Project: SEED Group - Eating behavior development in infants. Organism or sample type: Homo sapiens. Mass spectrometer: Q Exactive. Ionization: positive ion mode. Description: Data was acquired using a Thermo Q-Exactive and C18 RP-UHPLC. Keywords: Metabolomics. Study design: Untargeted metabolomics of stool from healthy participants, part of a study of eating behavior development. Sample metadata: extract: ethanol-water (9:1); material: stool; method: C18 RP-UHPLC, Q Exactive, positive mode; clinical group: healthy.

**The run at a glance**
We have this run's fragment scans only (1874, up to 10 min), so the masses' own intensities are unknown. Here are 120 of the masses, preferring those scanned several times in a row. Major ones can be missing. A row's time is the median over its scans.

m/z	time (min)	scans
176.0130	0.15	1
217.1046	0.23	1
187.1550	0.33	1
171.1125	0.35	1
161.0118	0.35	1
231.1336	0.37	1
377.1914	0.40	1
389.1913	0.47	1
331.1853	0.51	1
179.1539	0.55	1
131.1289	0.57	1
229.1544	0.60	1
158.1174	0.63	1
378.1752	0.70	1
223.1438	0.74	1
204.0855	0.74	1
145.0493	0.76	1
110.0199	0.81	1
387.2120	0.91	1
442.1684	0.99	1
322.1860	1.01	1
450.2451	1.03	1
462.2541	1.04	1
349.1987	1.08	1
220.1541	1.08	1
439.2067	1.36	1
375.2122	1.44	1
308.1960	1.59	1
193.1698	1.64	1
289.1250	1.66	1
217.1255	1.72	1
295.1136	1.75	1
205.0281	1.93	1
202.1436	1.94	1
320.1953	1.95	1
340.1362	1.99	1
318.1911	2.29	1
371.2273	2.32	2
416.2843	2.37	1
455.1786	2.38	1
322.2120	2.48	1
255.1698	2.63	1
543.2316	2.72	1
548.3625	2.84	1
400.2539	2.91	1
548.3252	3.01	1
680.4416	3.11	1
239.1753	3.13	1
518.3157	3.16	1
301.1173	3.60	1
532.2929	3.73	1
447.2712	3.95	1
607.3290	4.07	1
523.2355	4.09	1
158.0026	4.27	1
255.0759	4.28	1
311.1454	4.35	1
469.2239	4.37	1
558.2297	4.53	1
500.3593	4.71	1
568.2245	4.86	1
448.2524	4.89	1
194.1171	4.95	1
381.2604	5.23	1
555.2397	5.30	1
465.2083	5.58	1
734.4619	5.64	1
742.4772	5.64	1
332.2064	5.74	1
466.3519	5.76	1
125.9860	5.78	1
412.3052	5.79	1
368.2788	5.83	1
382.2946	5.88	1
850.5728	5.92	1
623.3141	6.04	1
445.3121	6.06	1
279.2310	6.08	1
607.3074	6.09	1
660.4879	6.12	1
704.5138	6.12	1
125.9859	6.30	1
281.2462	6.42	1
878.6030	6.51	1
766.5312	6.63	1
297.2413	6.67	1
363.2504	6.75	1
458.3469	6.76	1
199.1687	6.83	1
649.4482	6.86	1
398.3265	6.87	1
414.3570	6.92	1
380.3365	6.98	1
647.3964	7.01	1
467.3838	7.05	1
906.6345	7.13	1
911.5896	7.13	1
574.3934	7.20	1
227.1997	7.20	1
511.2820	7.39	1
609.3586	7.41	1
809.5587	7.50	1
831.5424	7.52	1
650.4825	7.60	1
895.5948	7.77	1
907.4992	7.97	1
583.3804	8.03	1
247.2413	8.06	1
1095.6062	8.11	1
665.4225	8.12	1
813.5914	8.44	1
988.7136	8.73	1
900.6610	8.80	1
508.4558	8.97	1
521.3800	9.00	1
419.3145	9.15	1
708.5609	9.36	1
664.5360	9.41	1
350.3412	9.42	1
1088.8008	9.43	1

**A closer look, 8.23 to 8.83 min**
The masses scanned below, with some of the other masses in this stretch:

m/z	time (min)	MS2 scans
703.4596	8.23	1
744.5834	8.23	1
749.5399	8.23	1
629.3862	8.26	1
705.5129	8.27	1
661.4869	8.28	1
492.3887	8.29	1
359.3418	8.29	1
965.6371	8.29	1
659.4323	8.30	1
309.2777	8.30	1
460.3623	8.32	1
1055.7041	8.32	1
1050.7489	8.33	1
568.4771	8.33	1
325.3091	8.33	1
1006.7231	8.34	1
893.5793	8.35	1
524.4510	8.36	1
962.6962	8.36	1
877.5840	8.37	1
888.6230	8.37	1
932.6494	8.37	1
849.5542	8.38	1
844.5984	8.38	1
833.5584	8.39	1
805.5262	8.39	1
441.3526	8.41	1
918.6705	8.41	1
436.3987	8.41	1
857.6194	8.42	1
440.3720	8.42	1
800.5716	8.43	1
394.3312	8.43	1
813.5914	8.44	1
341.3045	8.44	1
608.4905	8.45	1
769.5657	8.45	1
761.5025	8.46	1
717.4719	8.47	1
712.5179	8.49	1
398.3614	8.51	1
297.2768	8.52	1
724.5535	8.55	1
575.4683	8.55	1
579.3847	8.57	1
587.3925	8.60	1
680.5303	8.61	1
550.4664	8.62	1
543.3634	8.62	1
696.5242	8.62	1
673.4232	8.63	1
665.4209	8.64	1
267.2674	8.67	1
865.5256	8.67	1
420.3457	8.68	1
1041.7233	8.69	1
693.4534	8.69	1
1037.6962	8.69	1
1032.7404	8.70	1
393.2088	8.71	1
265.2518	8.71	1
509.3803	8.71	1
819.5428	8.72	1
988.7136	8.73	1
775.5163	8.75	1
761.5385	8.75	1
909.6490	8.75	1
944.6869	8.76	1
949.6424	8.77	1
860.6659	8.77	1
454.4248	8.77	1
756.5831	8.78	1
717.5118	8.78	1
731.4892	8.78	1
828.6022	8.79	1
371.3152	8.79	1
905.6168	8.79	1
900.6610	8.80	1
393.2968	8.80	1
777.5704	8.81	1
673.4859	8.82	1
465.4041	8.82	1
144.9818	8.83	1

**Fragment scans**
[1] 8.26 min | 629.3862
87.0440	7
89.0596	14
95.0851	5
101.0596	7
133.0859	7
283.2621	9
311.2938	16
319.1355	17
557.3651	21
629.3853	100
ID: Low-mass fragments fit 95.0851 C7H11+, 89.0596 C4H9O2+, 87.0440 C4H7O2+. Candidate ion formulas, none certain: C31H58NaO11+ 0.13. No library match.

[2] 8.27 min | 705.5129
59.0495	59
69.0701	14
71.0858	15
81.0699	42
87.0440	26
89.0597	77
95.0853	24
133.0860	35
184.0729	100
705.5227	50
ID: Low-mass fragments fit 95.0853 C7H11+, 89.0597 C4H9O2+, 87.0440 C4H7O2+, 81.0699 C6H9+, 59.0495 C3H7O+. Candidate ion formulas, none certain: C37H74N2O8P+ 0.08. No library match.

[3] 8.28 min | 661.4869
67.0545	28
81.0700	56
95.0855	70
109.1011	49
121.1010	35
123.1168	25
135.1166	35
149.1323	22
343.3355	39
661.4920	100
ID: Low-mass fragments fit 135.1166 C10H15+, 121.1010 C9H13+, 109.1011 C8H13+, 95.0855 C7H11+, 81.0700 C6H9+. Candidate ion formulas, none certain: C36H69O10+ 0.60. Top candidate: [M+H]+ of C36H68O10. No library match.

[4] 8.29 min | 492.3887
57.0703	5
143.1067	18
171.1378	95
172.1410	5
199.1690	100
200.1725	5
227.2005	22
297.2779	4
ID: Tentatively 2-[2-[2-(2-octanoyloxyethoxy)ethoxy]ethoxy]ethyl decanoate, CCCCCCCCCC(=O)OCCOCCOCCOCCOC(=O)CCCCCCC or a related isomer (C26H50O7, [M+NH4]+). (p = 0.50).
Candidates for C26H50O7 [M+NH4]+, with the chance of each: 2-[2-[2-(2-octanoyloxyethoxy)ethoxy]ethoxy]ethyl decanoate, CCCCCCCCCC(=O)OCCOCCOCCOCCOC(=O)CCCCCCC (0.16); CCCCCCCCCC(=O)OCCOCCOCCOCCOC(=O)C(CC)CCCC (0.09); CCCCCCCCCCCC(=O)OCCOCCOCCOCCOC(=O)CCCCC (0.05); CCC(CO)(COC(=O)CCCCCCCCCO)COC(=O)CCCCCCCCCO (0.05); something else (0.65)

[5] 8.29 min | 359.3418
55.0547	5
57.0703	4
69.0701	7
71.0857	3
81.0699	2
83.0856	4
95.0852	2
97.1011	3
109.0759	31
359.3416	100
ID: Ion formula probably C24H43N2+. (p = 0.88)

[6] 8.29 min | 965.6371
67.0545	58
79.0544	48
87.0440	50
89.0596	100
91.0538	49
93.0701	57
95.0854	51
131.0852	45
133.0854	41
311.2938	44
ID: Low-mass fragments fit 95.0854 C7H11+, 93.0701 C7H9+, 89.0596 C4H9O2+, 87.0440 C4H7O2+, 67.0545 C5H7+. No confident formula. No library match.

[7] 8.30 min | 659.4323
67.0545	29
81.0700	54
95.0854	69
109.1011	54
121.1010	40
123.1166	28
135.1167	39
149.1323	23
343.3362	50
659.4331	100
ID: Low-mass fragments fit 135.1167 C10H15+, 121.1010 C9H13+, 109.1011 C8H13+, 95.0854 C7H11+, 81.0700 C6H9+. Candidate ion formulas, none certain: C35H63O11+ 0.22. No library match.

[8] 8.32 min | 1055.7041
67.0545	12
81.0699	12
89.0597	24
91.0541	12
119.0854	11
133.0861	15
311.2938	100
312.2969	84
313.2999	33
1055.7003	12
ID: Likely formula C52H104O19 ([M+Na]+, ion C52H104NaO19+). Another ion of the same compound would help confirm this. (p = 0.86)

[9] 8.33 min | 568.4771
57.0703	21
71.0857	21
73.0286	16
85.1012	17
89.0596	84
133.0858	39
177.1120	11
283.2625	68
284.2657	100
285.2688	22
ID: The ion is C30H66NO8+. (p = 0.99) Likely class: Organooxygen compounds.

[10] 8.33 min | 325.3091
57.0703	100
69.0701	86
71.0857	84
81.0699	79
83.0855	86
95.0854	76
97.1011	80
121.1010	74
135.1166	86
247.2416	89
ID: Likely formula C21H40O2 ([M+H]+, ion C21H41O2+). (p = 0.80)

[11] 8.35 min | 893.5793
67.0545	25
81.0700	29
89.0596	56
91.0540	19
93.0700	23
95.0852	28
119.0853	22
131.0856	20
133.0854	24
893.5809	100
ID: Tentatively CCCCCCCCCCCCCCCCCC(=O)OCCOCCOCCOCCOCCOCCOCCOCCOCCOCCOCCOCCOCC(=O)O or a related isomer (C44H86O16, [M+Na]+). (p = 0.62) Likely class: Carboxylic acids and derivatives. Another ion of the same compound would help confirm this.

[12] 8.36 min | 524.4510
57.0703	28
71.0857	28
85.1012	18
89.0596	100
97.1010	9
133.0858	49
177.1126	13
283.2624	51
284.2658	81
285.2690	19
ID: Tentatively CCCCCCCCCCCCCCCCOCCOCCOCCOCCOCCOCCO or a related isomer (C28H58O7, [M+NH4]+). (p = 0.52).
Candidates for C28H58O7 [M+NH4]+, with the chance of each: CCCCCCCCCCCCCCCCOCCOCCOCCOCCOCCOCCO (0.38); something else (0.62)

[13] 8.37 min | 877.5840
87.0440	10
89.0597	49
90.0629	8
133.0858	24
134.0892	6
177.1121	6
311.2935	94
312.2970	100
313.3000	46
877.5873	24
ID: Ion formula probably C44H86NaO15+. Another ion of the same compound would help confirm this. (p = 0.87)

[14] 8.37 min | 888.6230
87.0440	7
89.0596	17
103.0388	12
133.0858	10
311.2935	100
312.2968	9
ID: Appears at about the same time as scan 11, and the two masses fit one molecule, C44H86O16, as [M+Na]+ there and [M+NH4]+ here. Tentatively CCCCCCCCCCCCCCCCCC(=O)OCCOCCOCCOCCOCCOCCOCCOCCOCCOCCOCCOCCOCC(=O)O or a related isomer (C44H86O16, [M+NH4]+). (p = 0.68)

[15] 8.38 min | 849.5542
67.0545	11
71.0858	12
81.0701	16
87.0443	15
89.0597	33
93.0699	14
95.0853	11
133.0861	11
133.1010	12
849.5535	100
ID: Likely formula C42H82O15 ([M+Na]+, ion C42H82NaO15+). This scan alone may not settle the call. (p = 0.87).
Candidates for C42H82O15 [M+Na]+, with the chance of each: CCCCCCCCCCCCCCCCCC(=O)OCCOCCOCCOCCOCCOCCOCCOCCOCCOCCOCCOCC(=O)O (0.39); something else (0.61)

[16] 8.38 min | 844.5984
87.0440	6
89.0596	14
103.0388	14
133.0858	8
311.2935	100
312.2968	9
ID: Comes out with scan 15, and together they fit one molecule, C42H82O15, as [M+Na]+ there and [M+NH4]+ here. Tentatively CCCCCCCCCCCCCCCCCC(=O)OCCOCCOCCOCCOCCOCCOCCOCCOCCOCCOCCOCC(=O)O or a related isomer (C42H82O15, [M+NH4]+). (p = 0.69) Likely class: Carboxylic acids and derivatives.

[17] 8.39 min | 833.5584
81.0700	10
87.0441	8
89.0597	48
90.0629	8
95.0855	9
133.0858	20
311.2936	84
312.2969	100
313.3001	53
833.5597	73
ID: Ion formula probably C42H82NaO14+. Another ion of the same compound would help confirm this.

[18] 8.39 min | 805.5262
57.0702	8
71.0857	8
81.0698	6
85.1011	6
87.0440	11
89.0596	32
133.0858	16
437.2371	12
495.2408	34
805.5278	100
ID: Tentatively CCCCCCCCCCCCCCCCCC(=O)OCCOCCOCCOCCOCCOCCOCCOCCOCCOCCOCC(=O)O or a related isomer (C40H78O14, [M+Na]+). (p = 0.54)

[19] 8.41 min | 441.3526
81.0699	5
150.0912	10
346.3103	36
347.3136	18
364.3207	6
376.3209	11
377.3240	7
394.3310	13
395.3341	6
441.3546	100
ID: The ion is C24H50NaO5+. Another ion of the same compound would help confirm this.

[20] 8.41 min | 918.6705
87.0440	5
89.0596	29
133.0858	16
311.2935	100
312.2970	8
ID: [M+NH4]+ of C46H92O16; probably CCCCCCCCCCCCCCCCCC(=O)OCCOCCOCCOCCOCCOCCOCCOCCOCCOCCOCCOCCOCCOCCO or a near isomer. (p = 0.70) Likely class: Fatty Acyls.

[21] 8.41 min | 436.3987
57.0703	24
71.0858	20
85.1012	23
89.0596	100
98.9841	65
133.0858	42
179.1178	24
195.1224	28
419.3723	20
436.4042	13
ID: Likely formula C24H50O5 ([M+NH4]+, ion C24H54NO5+). (p = 0.97). Likely class: Organooxygen compounds.
Candidates for C24H50O5 [M+NH4]+, with the chance of each: 2-[2-[2-(2-hexadecoxyethoxy)ethoxy]ethoxy]ethanol, CCCCCCCCCCCCCCCCOCCOCCOCCOCCO (0.46); something else (0.54)

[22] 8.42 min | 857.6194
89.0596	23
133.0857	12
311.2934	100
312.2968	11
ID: Ion formula probably C44H89O15+. (p = 0.73)

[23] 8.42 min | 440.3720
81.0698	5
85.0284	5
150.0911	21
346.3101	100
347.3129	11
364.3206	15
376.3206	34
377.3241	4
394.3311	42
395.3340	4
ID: The ion is C26H50NO4+. (p = 0.98)

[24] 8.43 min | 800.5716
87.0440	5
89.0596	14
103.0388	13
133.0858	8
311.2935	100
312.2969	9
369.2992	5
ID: Appears at about the same time as scan 18, and together they fit one molecule, C40H78O14, as [M+Na]+ there and [M+NH4]+ here. [M+NH4]+ of C40H78O14; probably CCCCCCCCCCCCCCCCCC(=O)OCCOCCOCCOCCOCCOCCOCCOCCOCCOCCOCC(=O)O or a near isomer. (p = 0.74) Likely class: Carboxylic acids and derivatives.

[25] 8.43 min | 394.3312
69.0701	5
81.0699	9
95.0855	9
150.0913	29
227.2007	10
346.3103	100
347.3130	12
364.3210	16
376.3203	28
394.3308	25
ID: The ion is C24H44NO3+. (p = 0.99)

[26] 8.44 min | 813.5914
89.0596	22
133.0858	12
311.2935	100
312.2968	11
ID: Tentatively CCCCCCCCCCCCCCCCCC(=O)OCCOCCOCCOCCOCCOCCOCCOCCOCCOCCOCCOCCO or a related isomer (C42H84O14, [M+H]+). (p = 0.68) Likely class: Fatty Acyls.

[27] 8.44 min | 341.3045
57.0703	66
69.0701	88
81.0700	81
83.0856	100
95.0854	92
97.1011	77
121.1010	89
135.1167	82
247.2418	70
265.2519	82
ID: The ion is C21H41O3+. (p = 1.00)

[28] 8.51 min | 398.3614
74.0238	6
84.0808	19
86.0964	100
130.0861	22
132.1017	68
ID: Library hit: CCCCCCCCCCCCCCCCCC(=O)NC(CC(C)C)C(=O)O; C24H47NO3; [M+H]+. Chain isomers are possible.

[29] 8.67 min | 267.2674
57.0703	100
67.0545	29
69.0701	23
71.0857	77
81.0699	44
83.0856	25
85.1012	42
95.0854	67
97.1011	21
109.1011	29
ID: The ion is C18H35O+. (p = 1.00) Likely class: Fatty Acyls.

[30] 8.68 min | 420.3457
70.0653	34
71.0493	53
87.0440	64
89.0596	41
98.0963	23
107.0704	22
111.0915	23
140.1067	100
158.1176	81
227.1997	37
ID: The ion is C26H46NO3+. (p = 1.00)

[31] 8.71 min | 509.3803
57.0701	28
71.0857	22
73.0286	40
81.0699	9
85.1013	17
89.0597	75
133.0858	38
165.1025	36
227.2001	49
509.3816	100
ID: Low-mass fragments fit 89.0597 C4H9O2+, 85.1013 C6H13+, 73.0286 C3H5O2+, 71.0857 C5H11+, 57.0701 C4H9+. No confident formula. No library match.

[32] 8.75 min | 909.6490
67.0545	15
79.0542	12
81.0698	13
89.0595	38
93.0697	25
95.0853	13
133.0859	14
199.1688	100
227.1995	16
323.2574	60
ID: Likely formula C46H94O15 ([M+Na]+, ion C46H94NaO15+). (p = 0.86) Likely class: Organooxygen compounds. Another ion of the same compound would help confirm this.

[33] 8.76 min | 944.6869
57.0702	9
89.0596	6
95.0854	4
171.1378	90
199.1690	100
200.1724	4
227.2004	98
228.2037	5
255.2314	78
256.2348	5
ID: Likely formula C48H94O16 ([M+NH4]+, ion C48H98NO16+). (p = 0.88). Likely class: Glycerolipids.
Candidates for C48H94O16 [M+NH4]+, with the chance of each: CCCCCCCCCCCCCC(=O)OCCOCCOCCOCCOCCOCCOCCOCCOCCOCCOCCOCCOCCOC(=O)CCCCCCC (in silico) (0.11); CCCCCCCCCCCC(=O)OCCOCCOCCOCCOCCOCCOCCOCCOCCOCCOCCOCCOCCOC(=O)CCCCCCCCC (in silico) (0.10); something else (0.79)

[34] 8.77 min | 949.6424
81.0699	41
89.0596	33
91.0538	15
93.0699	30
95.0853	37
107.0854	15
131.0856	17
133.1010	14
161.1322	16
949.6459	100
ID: Elutes with scan 33, and the two masses fit one molecule, C48H94O16, as [M+NH4]+ there and [M+Na]+ here. So this ion is probably C48H94NaO16+.

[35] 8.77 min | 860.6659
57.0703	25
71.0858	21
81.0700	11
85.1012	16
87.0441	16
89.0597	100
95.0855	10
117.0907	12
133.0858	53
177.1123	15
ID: Ion formula probably C44H94NO14+. (p = 0.67).
Candidates for C44H90O14 [M+NH4]+, with the chance of each: CCCCCCCCCCCCCCCCCCOCCOCCOCCOCCOCCOCCOCCOCCOCCOCCOCCOCCOCCO (0.29); something else (0.71)

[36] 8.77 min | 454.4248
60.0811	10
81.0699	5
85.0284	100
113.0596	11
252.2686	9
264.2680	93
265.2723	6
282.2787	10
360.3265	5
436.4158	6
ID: ceramide; Cer 28:1;O2; C28H55NO3; [M+H]+.

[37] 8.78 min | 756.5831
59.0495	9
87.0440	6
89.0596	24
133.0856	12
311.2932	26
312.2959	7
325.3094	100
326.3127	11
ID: Low-mass fragments fit 89.0596 C4H9O2+, 87.0440 C4H7O2+, 59.0495 C3H7O+. No confident formula. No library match.

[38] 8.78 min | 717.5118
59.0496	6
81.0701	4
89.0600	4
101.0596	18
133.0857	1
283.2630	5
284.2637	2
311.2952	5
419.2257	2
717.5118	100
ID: [M+H]+ of C39H72O11; best candidate, uncertain: CCCCCCCCOC(=O)CCCCOC1COC(COC(=O)CCCCOCCOC)C1OCCCCCCC(=O)OCCCCCC. (p = 0.59).
Candidates for C39H72O11 [M+H]+, with the chance of each: CCCCCCCCOC(=O)CCCCOC1COC(COC(=O)CCCCOCCOC)C1OCCCCCCC(=O)OCCCCCC (0.59); something else (0.41)

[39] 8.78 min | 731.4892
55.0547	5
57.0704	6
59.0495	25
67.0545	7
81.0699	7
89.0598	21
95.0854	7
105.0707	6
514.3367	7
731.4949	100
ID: Tentatively CCCCCCCCCCCCCCCCCC(=O)OCCOCCOCCOCCOCCOCCOCCOCCOCCC(=O)O or a related isomer (C37H72O12, [M+Na]+). Another ion of the same compound would help confirm this. (p = 0.51)

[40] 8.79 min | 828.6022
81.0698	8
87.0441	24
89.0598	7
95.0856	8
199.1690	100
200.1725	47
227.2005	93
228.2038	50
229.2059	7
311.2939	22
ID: Tentatively CCCCCCCCCCCCCCCCCC(=O)OCCOCCOCCOCCOCCOCCOCCOCCOCCOCCOCCOC(C)=O or a related isomer (C42H82O14, [M+NH4]+). (p = 0.60)

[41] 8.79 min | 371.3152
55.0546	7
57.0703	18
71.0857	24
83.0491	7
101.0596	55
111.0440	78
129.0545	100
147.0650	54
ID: Neutral formula C22H42O4 ([M+H]+); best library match Di(2-ethylhexyl) adipate, SMILES CCCCC(CC)COC(=O)CCCCC(=O)OCC(CC)CCCC. Belongs to Lipids and lipid-like molecules > Fatty Acyls.

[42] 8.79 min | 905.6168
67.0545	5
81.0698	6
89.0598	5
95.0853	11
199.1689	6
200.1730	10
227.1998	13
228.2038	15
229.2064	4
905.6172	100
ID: Ion formula probably C46H90NaO15+. (p = 0.58).
Candidates for C46H90O15 [M+Na]+, with the chance of each: CCCCCCCCCCCC(=O)OCCOCCOCCOCCOCCOCCOCCOCCOCCOCCOCCOCCOC(=O)CCCCCCCCC (0.52); something else (0.48)

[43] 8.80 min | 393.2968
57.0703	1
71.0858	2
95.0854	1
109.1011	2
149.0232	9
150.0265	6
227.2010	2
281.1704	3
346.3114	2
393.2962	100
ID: Elutes with scan 41, and together they fit one molecule, C22H42O4, as [M+H]+ there and [M+Na]+ here. That would make the ion C22H42NaO4+.

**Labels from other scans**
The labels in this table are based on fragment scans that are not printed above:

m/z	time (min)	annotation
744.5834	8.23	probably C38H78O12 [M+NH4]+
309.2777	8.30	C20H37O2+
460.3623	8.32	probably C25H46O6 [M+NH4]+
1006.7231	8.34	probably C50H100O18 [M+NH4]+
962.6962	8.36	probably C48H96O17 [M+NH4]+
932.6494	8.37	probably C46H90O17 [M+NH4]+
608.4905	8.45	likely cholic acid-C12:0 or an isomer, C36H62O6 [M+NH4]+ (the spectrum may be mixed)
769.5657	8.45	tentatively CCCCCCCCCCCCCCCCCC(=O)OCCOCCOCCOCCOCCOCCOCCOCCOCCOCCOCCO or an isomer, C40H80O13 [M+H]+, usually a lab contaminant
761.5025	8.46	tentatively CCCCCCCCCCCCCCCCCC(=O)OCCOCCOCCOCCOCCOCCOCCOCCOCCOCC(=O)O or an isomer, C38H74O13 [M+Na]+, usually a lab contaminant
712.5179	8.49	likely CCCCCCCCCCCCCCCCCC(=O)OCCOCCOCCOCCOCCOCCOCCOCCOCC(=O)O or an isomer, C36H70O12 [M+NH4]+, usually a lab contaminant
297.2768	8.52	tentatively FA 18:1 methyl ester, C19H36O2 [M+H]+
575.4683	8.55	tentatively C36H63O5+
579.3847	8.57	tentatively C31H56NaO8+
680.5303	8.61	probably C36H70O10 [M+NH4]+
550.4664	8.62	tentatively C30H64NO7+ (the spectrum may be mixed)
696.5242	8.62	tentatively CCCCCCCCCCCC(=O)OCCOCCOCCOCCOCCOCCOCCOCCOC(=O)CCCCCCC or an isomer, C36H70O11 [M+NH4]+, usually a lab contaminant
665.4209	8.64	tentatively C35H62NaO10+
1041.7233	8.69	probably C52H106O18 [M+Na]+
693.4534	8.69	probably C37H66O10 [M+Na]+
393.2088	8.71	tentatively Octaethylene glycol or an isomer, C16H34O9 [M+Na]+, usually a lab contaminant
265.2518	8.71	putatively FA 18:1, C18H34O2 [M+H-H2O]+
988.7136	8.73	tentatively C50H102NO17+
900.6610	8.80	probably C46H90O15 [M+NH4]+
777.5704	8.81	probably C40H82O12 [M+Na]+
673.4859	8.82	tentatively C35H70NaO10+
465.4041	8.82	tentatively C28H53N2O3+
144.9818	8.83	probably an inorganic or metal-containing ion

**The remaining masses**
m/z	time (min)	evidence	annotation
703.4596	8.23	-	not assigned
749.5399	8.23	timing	probably [M+Na]+ of the molecule that gives 744.5834 (C38H78O12)
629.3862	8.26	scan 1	not assigned
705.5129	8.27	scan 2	not assigned
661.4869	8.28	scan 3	not assigned
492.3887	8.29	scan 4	tentatively 2-[2-[2-(2-octanoyloxyethoxy)ethoxy]ethoxy]ethyl decanoate or an isomer, C26H50O7 [M+NH4]+, usually a lab contaminant
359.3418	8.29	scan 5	tentatively C24H43N2+
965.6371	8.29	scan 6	not assigned
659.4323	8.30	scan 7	not assigned
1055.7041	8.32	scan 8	probably C52H104O19 [M+Na]+
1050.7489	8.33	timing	probably [M+NH4]+ of the molecule that gives 1055.7041 (C52H104O19)
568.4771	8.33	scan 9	C30H66NO8+
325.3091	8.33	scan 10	probably C21H40O2 [M+H]+
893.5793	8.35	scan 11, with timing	probably [M+Na]+ of the molecule that gives 888.6230 (C44H86O16), usually a lab contaminant
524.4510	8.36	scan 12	tentatively CCCCCCCCCCCCCCCCOCCOCCOCCOCCOCCOCCO or an isomer, C28H58O7 [M+NH4]+, usually a lab contaminant
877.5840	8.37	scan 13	tentatively C44H86NaO15+
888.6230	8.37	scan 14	tentatively CCCCCCCCCCCCCCCCCC(=O)OCCOCCOCCOCCOCCOCCOCCOCCOCCOCCOCCOCCOCC(=O)O or an isomer, C44H86O16 [M+NH4]+, usually a lab contaminant
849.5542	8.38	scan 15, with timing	probably [M+Na]+ of the molecule that gives 844.5984 (C42H82O15), usually a lab contaminant
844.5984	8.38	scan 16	tentatively CCCCCCCCCCCCCCCCCC(=O)OCCOCCOCCOCCOCCOCCOCCOCCOCCOCCOCCOCC(=O)O or an isomer, C42H82O15 [M+NH4]+, usually a lab contaminant
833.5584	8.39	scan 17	tentatively C42H82NaO14+
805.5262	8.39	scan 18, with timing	probably [M+Na]+ of the molecule that gives 800.5716 (C40H78O14), usually a lab contaminant
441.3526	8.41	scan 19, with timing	probably [M+Na]+ of the molecule that gives 436.3987 (C24H50O5)
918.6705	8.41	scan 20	likely CCCCCCCCCCCCCCCCCC(=O)OCCOCCOCCOCCOCCOCCOCCOCCOCCOCCOCCOCCOCCOCCO or an isomer, C46H92O16 [M+NH4]+, usually a lab contaminant
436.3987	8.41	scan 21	probably C24H50O5 [M+NH4]+
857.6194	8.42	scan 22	tentatively C44H89O15+
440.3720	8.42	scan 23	C26H50NO4+
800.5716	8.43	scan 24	likely CCCCCCCCCCCCCCCCCC(=O)OCCOCCOCCOCCOCCOCCOCCOCCOCCOCCOCC(=O)O or an isomer, C40H78O14 [M+NH4]+, usually a lab contaminant
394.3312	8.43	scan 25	C24H44NO3+
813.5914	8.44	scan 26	tentatively CCCCCCCCCCCCCCCCCC(=O)OCCOCCOCCOCCOCCOCCOCCOCCOCCOCCOCCOCCO or an isomer, C42H84O14 [M+H]+, usually a lab contaminant
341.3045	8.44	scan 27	C21H41O3+
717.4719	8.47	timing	probably [M+Na]+ of the molecule that gives 712.5179 (C36H70O12), usually a lab contaminant
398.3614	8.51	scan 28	putatively CCCCCCCCCCCCCCCCCC(=O)NC(CC(C)C)C(=O)O or an isomer, C24H47NO3 [M+H]+
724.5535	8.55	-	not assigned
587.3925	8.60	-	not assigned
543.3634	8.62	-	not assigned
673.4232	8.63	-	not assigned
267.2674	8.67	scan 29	C18H35O+
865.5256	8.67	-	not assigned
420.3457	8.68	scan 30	C26H46NO3+
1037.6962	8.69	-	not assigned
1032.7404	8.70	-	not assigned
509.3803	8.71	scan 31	not assigned
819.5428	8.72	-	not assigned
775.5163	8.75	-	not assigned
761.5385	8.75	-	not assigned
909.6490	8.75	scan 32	probably C46H94O15 [M+Na]+
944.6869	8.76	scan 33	probably C48H94O16 [M+NH4]+
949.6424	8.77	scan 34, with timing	probably [M+Na]+ of the molecule that gives 944.6869 (C48H94O16)
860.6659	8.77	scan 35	tentatively C44H94NO14+
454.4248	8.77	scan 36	Cer 28:1;O2, C28H55NO3 [M+H]+
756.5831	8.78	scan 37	not assigned
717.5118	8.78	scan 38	tentatively CCCCCCCCOC(=O)CCCCOC1COC(COC(=O)CCCCOCCOC)C1OCCCCCCC(=O)OCCCCCC, C39H72O11 [M+H]+
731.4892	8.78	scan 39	tentatively CCCCCCCCCCCCCCCCCC(=O)OCCOCCOCCOCCOCCOCCOCCOCCOCCC(=O)O or an isomer, C37H72O12 [M+Na]+, usually a lab contaminant
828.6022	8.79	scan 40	tentatively CCCCCCCCCCCCCCCCCC(=O)OCCOCCOCCOCCOCCOCCOCCOCCOCCOCCOCCOC(C)=O or an isomer, C42H82O14 [M+NH4]+, usually a lab contaminant
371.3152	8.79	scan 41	putatively Di(2-ethylhexyl) adipate, C22H42O4 [M+H]+, usually a lab contaminant
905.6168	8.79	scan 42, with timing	probably [M+Na]+ of the molecule that gives 900.6610 (C46H90O15)
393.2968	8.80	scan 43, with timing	probably [M+Na]+ of the molecule that gives 371.3152 (putatively Di(2-ethylhexyl) adipate), usually a lab contaminant

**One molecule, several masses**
- At 8.23 min, 2 masses probably come from one molecule, C38H78O12: 744.5834 [M+NH4]+ and 749.5399 [M+Na]+.
- At 8.32 min, 2 masses probably come from one molecule, C52H104O19: 1055.7041 [M+Na]+ and 1050.7489 [M+NH4]+.
- At 8.37 min, 2 masses probably come from one molecule, tentatively CCCCCCCCCCCCCCCCCC(=O)OCCOCCOCCOCCOCCOCCOCCOCCOCCOCCOCCOCCOCC(=O)O or an isomer (C44H86O16), usually a lab contaminant: 888.6230 [M+NH4]+ and 893.5793 [M+Na]+.
- At 8.38 min, 2 masses probably come from one molecule, tentatively CCCCCCCCCCCCCCCCCC(=O)OCCOCCOCCOCCOCCOCCOCCOCCOCCOCCOCCOCC(=O)O or an isomer (C42H82O15), usually a lab contaminant: 844.5984 [M+NH4]+ and 849.5542 [M+Na]+.
- At 8.41 min, 2 masses probably come from one molecule, C24H50O5: 436.3987 [M+NH4]+ and 441.3526 [M+Na]+.
- At 8.43 min, 2 masses probably come from one molecule, likely CCCCCCCCCCCCCCCCCC(=O)OCCOCCOCCOCCOCCOCCOCCOCCOCCOCCOCC(=O)O or an isomer (C40H78O14), usually a lab contaminant: 800.5716 [M+NH4]+ and 805.5262 [M+Na]+.
- At 8.49 min, 2 masses probably come from one molecule, likely CCCCCCCCCCCCCCCCCC(=O)OCCOCCOCCOCCOCCOCCOCCOCCOCC(=O)O or an isomer (C36H70O12), usually a lab contaminant: 712.5179 [M+NH4]+ and 717.4719 [M+Na]+.
- At 8.76 min, 2 masses probably come from one molecule, C48H94O16: 944.6869 [M+NH4]+ and 949.6424 [M+Na]+.
- At 8.79 min, 2 masses probably come from one molecule, putatively Di(2-ethylhexyl) adipate (C22H42O4), usually a lab contaminant: 371.3152 [M+H]+ and 393.2968 [M+Na]+.
- At 8.80 min, 2 masses probably come from one molecule, C46H90O15: 900.6610 [M+NH4]+ and 905.6168 [M+Na]+.